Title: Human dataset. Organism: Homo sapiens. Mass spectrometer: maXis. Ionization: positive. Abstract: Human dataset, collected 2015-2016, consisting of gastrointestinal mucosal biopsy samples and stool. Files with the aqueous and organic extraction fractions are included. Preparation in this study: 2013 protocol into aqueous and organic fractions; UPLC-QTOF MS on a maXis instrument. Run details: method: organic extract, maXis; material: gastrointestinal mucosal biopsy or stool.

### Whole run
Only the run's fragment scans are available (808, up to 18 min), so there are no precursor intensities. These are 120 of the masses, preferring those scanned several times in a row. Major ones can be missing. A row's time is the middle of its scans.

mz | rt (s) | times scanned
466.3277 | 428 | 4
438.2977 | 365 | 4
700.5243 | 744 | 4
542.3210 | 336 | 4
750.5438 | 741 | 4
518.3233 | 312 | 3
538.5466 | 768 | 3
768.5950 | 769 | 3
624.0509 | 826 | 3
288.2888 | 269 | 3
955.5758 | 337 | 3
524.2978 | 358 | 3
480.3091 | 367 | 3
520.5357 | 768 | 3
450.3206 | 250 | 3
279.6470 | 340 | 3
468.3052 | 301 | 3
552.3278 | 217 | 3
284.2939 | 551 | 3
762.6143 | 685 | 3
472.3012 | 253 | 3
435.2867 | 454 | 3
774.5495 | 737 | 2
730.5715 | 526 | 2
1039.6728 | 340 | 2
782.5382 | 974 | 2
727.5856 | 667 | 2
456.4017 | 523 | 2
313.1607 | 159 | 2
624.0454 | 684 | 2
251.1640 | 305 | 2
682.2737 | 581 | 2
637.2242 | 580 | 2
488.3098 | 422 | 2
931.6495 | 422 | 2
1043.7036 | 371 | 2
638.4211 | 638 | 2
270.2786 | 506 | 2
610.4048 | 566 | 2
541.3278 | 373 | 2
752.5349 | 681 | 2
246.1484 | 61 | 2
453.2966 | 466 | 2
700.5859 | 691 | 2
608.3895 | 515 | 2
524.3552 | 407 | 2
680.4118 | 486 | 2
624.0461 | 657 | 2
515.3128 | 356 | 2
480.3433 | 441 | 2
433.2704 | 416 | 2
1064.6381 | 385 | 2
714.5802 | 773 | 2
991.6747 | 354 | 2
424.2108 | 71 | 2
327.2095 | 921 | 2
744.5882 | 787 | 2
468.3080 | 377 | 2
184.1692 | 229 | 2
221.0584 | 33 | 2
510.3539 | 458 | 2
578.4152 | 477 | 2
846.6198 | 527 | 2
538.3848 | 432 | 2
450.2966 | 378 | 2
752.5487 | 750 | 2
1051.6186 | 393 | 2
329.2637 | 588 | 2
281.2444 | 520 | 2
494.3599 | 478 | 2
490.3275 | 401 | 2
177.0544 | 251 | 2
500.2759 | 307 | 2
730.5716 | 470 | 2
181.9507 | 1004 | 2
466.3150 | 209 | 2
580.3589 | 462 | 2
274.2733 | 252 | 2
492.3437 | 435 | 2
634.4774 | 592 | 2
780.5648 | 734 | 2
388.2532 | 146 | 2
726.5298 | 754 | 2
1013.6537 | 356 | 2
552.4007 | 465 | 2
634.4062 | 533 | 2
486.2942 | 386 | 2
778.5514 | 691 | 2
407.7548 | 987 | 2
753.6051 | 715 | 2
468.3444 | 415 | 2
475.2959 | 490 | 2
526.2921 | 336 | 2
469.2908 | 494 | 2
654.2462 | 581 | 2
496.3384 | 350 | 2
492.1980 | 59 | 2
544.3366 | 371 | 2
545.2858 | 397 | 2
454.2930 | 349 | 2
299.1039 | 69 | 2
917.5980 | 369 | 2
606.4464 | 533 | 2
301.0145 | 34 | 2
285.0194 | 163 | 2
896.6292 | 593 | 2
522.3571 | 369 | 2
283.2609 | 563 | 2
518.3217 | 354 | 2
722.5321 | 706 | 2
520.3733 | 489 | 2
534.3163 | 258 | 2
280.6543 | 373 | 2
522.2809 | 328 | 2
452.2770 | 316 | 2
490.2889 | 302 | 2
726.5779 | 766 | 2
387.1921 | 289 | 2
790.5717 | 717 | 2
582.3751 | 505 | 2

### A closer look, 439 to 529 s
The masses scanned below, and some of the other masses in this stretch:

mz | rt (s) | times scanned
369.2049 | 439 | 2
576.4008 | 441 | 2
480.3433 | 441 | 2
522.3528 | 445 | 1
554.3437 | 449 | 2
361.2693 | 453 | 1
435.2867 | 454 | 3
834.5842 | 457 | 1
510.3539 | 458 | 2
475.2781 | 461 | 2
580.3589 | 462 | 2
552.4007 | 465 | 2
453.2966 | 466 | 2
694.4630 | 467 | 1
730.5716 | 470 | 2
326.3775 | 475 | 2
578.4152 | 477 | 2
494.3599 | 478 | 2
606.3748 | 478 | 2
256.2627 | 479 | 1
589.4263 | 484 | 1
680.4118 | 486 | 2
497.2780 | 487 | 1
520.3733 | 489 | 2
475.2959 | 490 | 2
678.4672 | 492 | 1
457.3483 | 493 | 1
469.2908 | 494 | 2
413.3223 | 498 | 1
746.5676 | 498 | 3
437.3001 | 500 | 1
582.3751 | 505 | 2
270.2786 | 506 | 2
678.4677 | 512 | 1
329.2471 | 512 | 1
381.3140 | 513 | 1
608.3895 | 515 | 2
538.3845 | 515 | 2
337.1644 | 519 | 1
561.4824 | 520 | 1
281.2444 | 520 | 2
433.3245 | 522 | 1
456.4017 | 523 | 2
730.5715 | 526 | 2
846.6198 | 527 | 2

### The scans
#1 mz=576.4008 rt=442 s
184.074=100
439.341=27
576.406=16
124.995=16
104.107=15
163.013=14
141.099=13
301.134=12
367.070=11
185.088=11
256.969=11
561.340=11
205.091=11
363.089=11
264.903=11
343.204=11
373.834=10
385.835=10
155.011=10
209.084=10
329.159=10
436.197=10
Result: LPC 22:2, C30H58NO7P, [M+H]+; lysophosphatidylcholine by its class-specific fragments.
Peaks:
  104.107 = C5H14NO+
  343.204 = C18H32O4P+
  576.406 = C30H59NO7P+ precursor

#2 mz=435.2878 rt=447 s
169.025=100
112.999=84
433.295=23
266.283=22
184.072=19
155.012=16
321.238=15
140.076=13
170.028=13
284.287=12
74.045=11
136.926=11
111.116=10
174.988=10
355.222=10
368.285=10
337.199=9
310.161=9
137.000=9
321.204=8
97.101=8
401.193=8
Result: Best ion formula, uncertain: C22H44O6P+. A better scan would help confirm this. Confidence 0.64.
Peaks:
  97.101 = C7H13+
  111.116 = C8H15+
  112.999 = CH6O4P+
  137.000 = C3H6O4P+
  169.025 = C4H10O5P+
  355.222 = C16H36O6P+

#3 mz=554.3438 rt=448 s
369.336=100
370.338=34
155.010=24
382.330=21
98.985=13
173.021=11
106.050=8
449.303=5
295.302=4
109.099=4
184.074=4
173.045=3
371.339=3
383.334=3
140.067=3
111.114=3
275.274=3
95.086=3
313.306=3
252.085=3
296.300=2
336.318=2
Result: Likely the lipid LPS 20:0 (C26H52NO9P, [M+H]+). Confidence 0.75.
Peaks:
  98.985 = H4O4P+
  106.050 = C3H8NO3+
  155.010 = C3H8O5P+
  173.021 = C3H10O6P+
  369.336 = C23H45O3+
  382.330 = C23H44NO3+
  449.303 = C23H46O6P+

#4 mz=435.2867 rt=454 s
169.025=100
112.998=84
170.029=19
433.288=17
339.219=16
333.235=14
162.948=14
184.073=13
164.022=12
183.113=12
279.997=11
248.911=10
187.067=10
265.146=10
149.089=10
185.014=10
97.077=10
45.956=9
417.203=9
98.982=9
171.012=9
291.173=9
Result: Best ion formula, uncertain: C22H44O6P+. A better scan would help confirm this. Confidence 0.69.
Peaks:
  112.998 = CH6O4P+
  169.025 = C4H10O5P+
  183.113 = C7H20O3P+
  291.173 = C14H28O4P+

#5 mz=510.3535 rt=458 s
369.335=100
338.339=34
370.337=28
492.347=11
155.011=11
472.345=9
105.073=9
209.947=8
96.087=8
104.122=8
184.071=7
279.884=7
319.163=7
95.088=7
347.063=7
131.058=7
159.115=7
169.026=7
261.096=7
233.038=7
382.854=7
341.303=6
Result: Composition C25H53NO7P+; not identified further. Confidence 0.98. Class: Glycerophospholipids.
Peaks:
  159.115 = C12H15+
  338.339 = C22H44NO+
  341.303 = C21H41O3+
  369.335 = C23H45O3+

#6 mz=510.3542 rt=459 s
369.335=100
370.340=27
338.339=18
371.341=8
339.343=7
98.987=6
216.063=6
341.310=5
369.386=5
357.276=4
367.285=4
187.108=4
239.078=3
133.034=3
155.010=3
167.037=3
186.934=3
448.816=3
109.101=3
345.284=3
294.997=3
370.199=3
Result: Lipid: LPE 20:0 (C25H52NO7P, [M+H]+).
Peaks:
  216.063 = C5H15NO6P+
  338.339 = C22H44NO+
  369.335 = C23H45O3+

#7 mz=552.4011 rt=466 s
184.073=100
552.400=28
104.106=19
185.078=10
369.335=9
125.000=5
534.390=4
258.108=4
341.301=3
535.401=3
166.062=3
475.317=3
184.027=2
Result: LPC 20:0, C28H58NO7P, [M+H]+; lysophosphatidylcholine by its class-specific fragments.
Peaks:
  104.106 = C5H14NO+
  125.000 = C2H6O4P+
  369.335 = C23H45O3+
  534.390 = C28H57NO6P+
  552.400 = C28H59NO7P+ precursor

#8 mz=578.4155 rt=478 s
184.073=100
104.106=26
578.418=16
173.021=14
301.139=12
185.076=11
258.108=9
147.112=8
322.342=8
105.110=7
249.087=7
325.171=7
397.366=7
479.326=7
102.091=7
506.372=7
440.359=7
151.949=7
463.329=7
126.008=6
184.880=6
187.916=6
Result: LPC 22:1, C30H60NO7P, [M+H]+; lysophosphatidylcholine by its class-specific fragments.
Peaks:
  102.091 = C5H12NO+
  104.106 = C5H14NO+
  173.021 = C3H10O6P+
  249.087 = C10H18O5P+
  258.108 = C8H21NO6P+
  301.139 = C11H26O7P+
  397.366 = C25H49O3+
  463.329 = C28H48O3P+
  479.326 = C28H48O4P+
  506.372 = C30H53NO3P+
  578.418 = C30H61NO7P+ precursor

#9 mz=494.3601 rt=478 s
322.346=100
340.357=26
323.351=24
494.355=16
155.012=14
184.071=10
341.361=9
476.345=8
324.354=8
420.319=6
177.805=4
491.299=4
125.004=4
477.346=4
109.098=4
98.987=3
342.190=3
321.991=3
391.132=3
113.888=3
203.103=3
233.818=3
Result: Level 3: C25H52NO6P | [M+H]+ | LPE O-20:1 or isomer. Compound class: ether lysophosphatidylethanolamine.
Peaks:
  322.346 = C22H44N+
  340.357 = C22H46NO+
  420.319 = C22H47NO4P+
  494.355 = C25H53NO6P+ precursor

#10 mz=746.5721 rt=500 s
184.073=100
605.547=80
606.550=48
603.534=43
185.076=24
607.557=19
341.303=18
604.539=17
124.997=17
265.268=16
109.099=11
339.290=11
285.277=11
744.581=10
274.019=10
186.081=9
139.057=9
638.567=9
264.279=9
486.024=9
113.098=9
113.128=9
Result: Best ion formula, uncertain: C41H81NO8P+. Confidence 0.76. Class: Glycerophospholipids.
Peaks:
  285.277 = C18H37O2+
  341.303 = C21H41O3+
  603.534 = C39H71O4+
  605.547 = C39H73O4+
  638.567 = C39H76NO5+

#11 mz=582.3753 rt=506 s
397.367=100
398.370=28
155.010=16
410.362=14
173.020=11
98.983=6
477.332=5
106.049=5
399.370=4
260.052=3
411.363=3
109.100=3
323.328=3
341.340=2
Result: Tentatively the lipid LPS 22:0 (C28H56NO9P, [M+H]+). Confidence 0.68.
Peaks:
  98.983 = H4O4P+
  106.049 = C3H8NO3+
  155.010 = C3H8O5P+
  173.020 = C3H10O6P+
  397.367 = C25H49O3+
  410.362 = C25H48NO3+
  477.332 = C25H50O6P+

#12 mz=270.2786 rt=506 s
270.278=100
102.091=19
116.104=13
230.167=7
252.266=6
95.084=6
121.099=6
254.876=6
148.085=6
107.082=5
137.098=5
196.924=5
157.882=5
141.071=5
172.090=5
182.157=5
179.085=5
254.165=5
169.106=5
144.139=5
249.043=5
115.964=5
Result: Best ion formula, uncertain: C17H36NO+.

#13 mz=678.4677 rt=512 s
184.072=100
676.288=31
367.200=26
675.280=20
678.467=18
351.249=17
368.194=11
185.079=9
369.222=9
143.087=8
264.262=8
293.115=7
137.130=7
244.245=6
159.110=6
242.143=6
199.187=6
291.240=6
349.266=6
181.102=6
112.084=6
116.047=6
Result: Best ion formula, uncertain: C35H69NO9P+. Confidence 0.52.
Peaks:
  181.102 = C14H13+
  185.079 = C9H13O4+
  351.249 = C21H35O4+
  367.200 = C20H32O4P+
  369.222 = C27H29O+
  678.467 = C35H69NO9P+ precursor

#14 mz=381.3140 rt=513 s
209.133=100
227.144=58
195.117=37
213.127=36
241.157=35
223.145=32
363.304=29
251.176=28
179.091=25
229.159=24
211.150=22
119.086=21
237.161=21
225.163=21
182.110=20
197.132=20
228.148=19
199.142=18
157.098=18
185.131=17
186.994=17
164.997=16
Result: Best ion formula, uncertain: C27H41O+. Confidence 0.71.
Peaks:
  119.086 = C9H11+
  185.131 = C14H17+
  195.117 = C15H15+
  197.132 = C15H17+
  209.133 = C16H17+
  213.127 = C15H17O+
  223.145 = C17H19+
  225.163 = C17H21+
  227.144 = C16H19O+
  229.159 = C16H21O+
  237.161 = C18H21+
  241.157 = C17H21O+
  251.176 = C19H23+
  363.304 = C27H39+

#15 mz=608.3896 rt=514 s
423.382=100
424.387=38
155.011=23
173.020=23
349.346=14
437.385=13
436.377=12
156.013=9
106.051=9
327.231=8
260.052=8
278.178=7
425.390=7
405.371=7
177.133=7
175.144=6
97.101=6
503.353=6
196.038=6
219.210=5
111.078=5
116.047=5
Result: Tentatively the lipid LPS 24:1 (C30H58NO9P, [M+H]+). Confidence 0.65.
Peaks:
  97.101 = C7H13+
  173.020 = C3H10O6P+
  219.210 = C16H27+
  327.231 = C22H31O2+
  349.346 = C24H45O+
  405.371 = C27H49O2+
  423.382 = C27H51O3+
  436.377 = C27H50NO3+

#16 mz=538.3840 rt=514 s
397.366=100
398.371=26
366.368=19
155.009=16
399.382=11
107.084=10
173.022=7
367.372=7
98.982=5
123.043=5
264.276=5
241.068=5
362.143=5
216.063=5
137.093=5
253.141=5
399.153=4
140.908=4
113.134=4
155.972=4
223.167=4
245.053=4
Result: Fragments are those of a lysophosphatidylethanolamine. Mass fits LPE 22:0, C27H56NO7P, as [M+H]+.
Peaks:
  107.084 = C8H11+
  123.043 = C7H7O2+
  155.009 = C3H8O5P+
  216.063 = C5H15NO6P+
  223.167 = C14H23O2+
  253.141 = C14H21O4+
  397.366 = C25H49O3+
  399.382 = C25H51O3+

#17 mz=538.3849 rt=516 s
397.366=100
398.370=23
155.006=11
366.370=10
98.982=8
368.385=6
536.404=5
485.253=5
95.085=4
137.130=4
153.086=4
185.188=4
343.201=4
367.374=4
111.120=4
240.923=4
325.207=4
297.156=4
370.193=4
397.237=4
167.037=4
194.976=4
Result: LPE 22:0, C27H56NO7P, [M+H]+; lysophosphatidylethanolamine by its class-specific fragments.
Peaks:
  95.085 = C7H11+
  185.188 = C12H25O+
  366.370 = C24H48NO+
  368.385 = C24H50NO+
  397.366 = C25H49O3+

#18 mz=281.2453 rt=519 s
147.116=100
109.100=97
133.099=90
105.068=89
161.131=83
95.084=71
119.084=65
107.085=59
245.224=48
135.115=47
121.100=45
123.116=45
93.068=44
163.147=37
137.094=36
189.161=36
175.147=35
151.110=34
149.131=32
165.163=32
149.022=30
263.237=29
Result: Composition C18H33O2+; not identified further. Confidence 1.00.
Peaks:
  95.084 = C7H11+
  105.068 = C8H9+
  107.085 = C8H11+
  109.100 = C8H13+
  119.084 = C9H11+
  121.100 = C9H13+
  123.116 = C9H15+
  135.115 = C10H15+
  137.094 = C9H13O+
  147.116 = C11H15+
  149.131 = C11H17+
  151.110 = C10H15O+
  163.147 = C12H19+
  165.163 = C12H21+
  245.224 = C18H29+
  263.237 = C18H31O+

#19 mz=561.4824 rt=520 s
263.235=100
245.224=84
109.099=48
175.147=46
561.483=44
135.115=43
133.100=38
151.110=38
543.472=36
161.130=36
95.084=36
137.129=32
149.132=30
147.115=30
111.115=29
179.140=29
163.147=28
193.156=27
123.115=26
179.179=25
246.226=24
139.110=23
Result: Composition C36H65O4+; not identified further. Confidence 1.00. Class: Fatty Acyls.
Peaks:
  95.084 = C7H11+
  109.099 = C8H13+
  111.115 = C8H15+
  123.115 = C9H15+
  133.100 = C10H13+
  135.115 = C10H15+
  139.110 = C9H15O+
  147.115 = C11H15+
  149.132 = C11H17+
  151.110 = C10H15O+
  163.147 = C12H19+
  175.147 = C13H19+
  179.179 = C13H23+
  193.156 = C13H21O+
  245.224 = C18H29+
  263.235 = C18H31O+
  543.472 = C36H63O3+
  561.483 = C36H65O4+ precursor

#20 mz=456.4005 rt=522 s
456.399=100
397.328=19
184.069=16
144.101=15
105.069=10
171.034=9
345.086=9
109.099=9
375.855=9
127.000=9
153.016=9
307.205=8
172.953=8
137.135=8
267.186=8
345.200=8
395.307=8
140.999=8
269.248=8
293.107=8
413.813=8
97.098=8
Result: Best ion formula, uncertain: C27H54NO4+. A better scan would help confirm this.

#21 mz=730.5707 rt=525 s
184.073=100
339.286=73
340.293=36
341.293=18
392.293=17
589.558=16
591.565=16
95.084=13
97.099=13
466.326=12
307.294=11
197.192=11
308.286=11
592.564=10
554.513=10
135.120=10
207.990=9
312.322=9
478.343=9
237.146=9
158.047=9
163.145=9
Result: Composition C41H81NO7P+; not identified further. Confidence 0.97. Class: Glycerophospholipids.
Peaks:
  95.084 = C7H11+
  237.146 = C14H21O3+
  339.286 = C21H39O3+
  466.326 = C23H49NO6P+
  554.513 = C34H68NO4+
  591.565 = C39H75O3+
  592.564 = C38H74NO3+

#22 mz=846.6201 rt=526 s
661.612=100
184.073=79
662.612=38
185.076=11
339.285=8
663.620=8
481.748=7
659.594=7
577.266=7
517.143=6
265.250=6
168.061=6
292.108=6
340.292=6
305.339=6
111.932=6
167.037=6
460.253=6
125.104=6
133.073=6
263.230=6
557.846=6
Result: phosphatidylserine; PS 40:1; C46H88NO10P; [M+H]+.
Peaks:
  265.250 = C18H33O+
  659.594 = C43H79O4+
  661.612 = C43H81O4+

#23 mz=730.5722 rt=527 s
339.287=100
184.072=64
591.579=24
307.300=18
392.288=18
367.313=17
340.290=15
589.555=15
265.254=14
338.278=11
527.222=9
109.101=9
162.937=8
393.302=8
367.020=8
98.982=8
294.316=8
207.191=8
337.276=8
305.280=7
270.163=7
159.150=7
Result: Composition C41H81NO7P+; not identified further. Confidence 0.98. Class: Glycerophospholipids.
Peaks:
  109.101 = C8H13+
  294.316 = C20H40N+
  307.300 = C21H39O+
  338.278 = C17H41NO3P+
  339.287 = C21H39O3+
  392.288 = C20H43NO4P+
  589.555 = C39H73O3+

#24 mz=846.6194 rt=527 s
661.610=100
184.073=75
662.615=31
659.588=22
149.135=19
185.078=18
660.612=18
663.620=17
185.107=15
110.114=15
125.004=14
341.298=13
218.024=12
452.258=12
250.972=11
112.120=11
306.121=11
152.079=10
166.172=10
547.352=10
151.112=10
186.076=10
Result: phosphatidylserine; PS 40:1; C46H88NO10P; [M+H]+.
Peaks:
  151.112 = C10H15O+
  660.612 = C39H82NO6+
  661.610 = C43H81O4+

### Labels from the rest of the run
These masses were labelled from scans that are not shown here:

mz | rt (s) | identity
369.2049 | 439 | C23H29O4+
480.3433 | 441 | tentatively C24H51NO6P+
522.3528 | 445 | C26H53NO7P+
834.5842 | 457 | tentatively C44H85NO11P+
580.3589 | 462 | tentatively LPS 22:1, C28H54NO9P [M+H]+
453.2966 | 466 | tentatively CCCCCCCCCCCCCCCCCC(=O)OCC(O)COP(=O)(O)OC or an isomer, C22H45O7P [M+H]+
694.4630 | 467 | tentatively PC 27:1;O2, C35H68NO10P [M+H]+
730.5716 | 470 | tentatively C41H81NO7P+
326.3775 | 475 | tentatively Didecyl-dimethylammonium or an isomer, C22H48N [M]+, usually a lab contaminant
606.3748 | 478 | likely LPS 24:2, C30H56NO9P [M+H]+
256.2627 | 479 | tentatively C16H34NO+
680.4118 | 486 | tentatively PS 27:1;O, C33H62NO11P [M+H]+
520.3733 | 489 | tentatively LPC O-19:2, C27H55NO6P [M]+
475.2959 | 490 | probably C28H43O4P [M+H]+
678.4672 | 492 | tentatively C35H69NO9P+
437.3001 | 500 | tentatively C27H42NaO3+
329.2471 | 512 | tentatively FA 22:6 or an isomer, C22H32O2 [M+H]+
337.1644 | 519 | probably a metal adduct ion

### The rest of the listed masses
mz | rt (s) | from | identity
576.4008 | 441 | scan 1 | LPC 22:2, C30H58NO7P [M+H]+
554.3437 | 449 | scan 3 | likely LPS 20:0, C26H52NO9P [M+H]+
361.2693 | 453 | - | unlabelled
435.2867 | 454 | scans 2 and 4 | tentatively C22H44O6P+
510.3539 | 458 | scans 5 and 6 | LPE 20:0, C25H52NO7P [M+H]+
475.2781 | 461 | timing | probably [M+Na]+ of the molecule that gives 453.2966 (tentatively CCCCCCCCCCCCCCCCCC(=O)OCC(O)COP(=O)(O)OC or an isomer)
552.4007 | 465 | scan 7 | LPC 20:0, C28H58NO7P [M+H]+
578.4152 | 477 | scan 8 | LPC 22:1, C30H60NO7P [M+H]+
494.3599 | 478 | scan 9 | tentatively LPE O-20:1 or an isomer, C25H52NO6P [M+H]+
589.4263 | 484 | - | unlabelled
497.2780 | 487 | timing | probably [M+Na]+ of the molecule that gives 475.2959 (C28H43O4P)
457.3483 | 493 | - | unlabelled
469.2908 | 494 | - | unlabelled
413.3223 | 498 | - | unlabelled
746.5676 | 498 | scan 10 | tentatively C41H81NO8P+
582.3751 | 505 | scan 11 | tentatively LPS 22:0, C28H56NO9P [M+H]+
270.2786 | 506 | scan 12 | tentatively C17H36NO+
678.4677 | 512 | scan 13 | tentatively C35H69NO9P+
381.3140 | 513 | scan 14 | tentatively C27H41O+
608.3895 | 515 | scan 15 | tentatively LPS 24:1, C30H58NO9P [M+H]+
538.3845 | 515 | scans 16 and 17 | LPE 22:0, C27H56NO7P [M+H]+
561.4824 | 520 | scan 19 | C36H65O4+
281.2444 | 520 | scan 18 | C18H33O2+
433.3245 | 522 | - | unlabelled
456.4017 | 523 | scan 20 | tentatively C27H54NO4+
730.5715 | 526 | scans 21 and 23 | C41H81NO7P+
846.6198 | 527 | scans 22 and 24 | PS 40:1, C46H88NO10P [M+H]+

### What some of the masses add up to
- At 466 s, 2 masses probably come from one molecule, tentatively CCCCCCCCCCCCCCCCCC(=O)OCC(O)COP(=O)(O)OC or an isomer (C22H45O7P): 453.2966 [M+H]+ and 475.2781 [M+Na]+.
- At 490 s, 2 masses probably come from one molecule, C28H43O4P: 475.2959 [M+H]+ and 497.2780 [M+Na]+.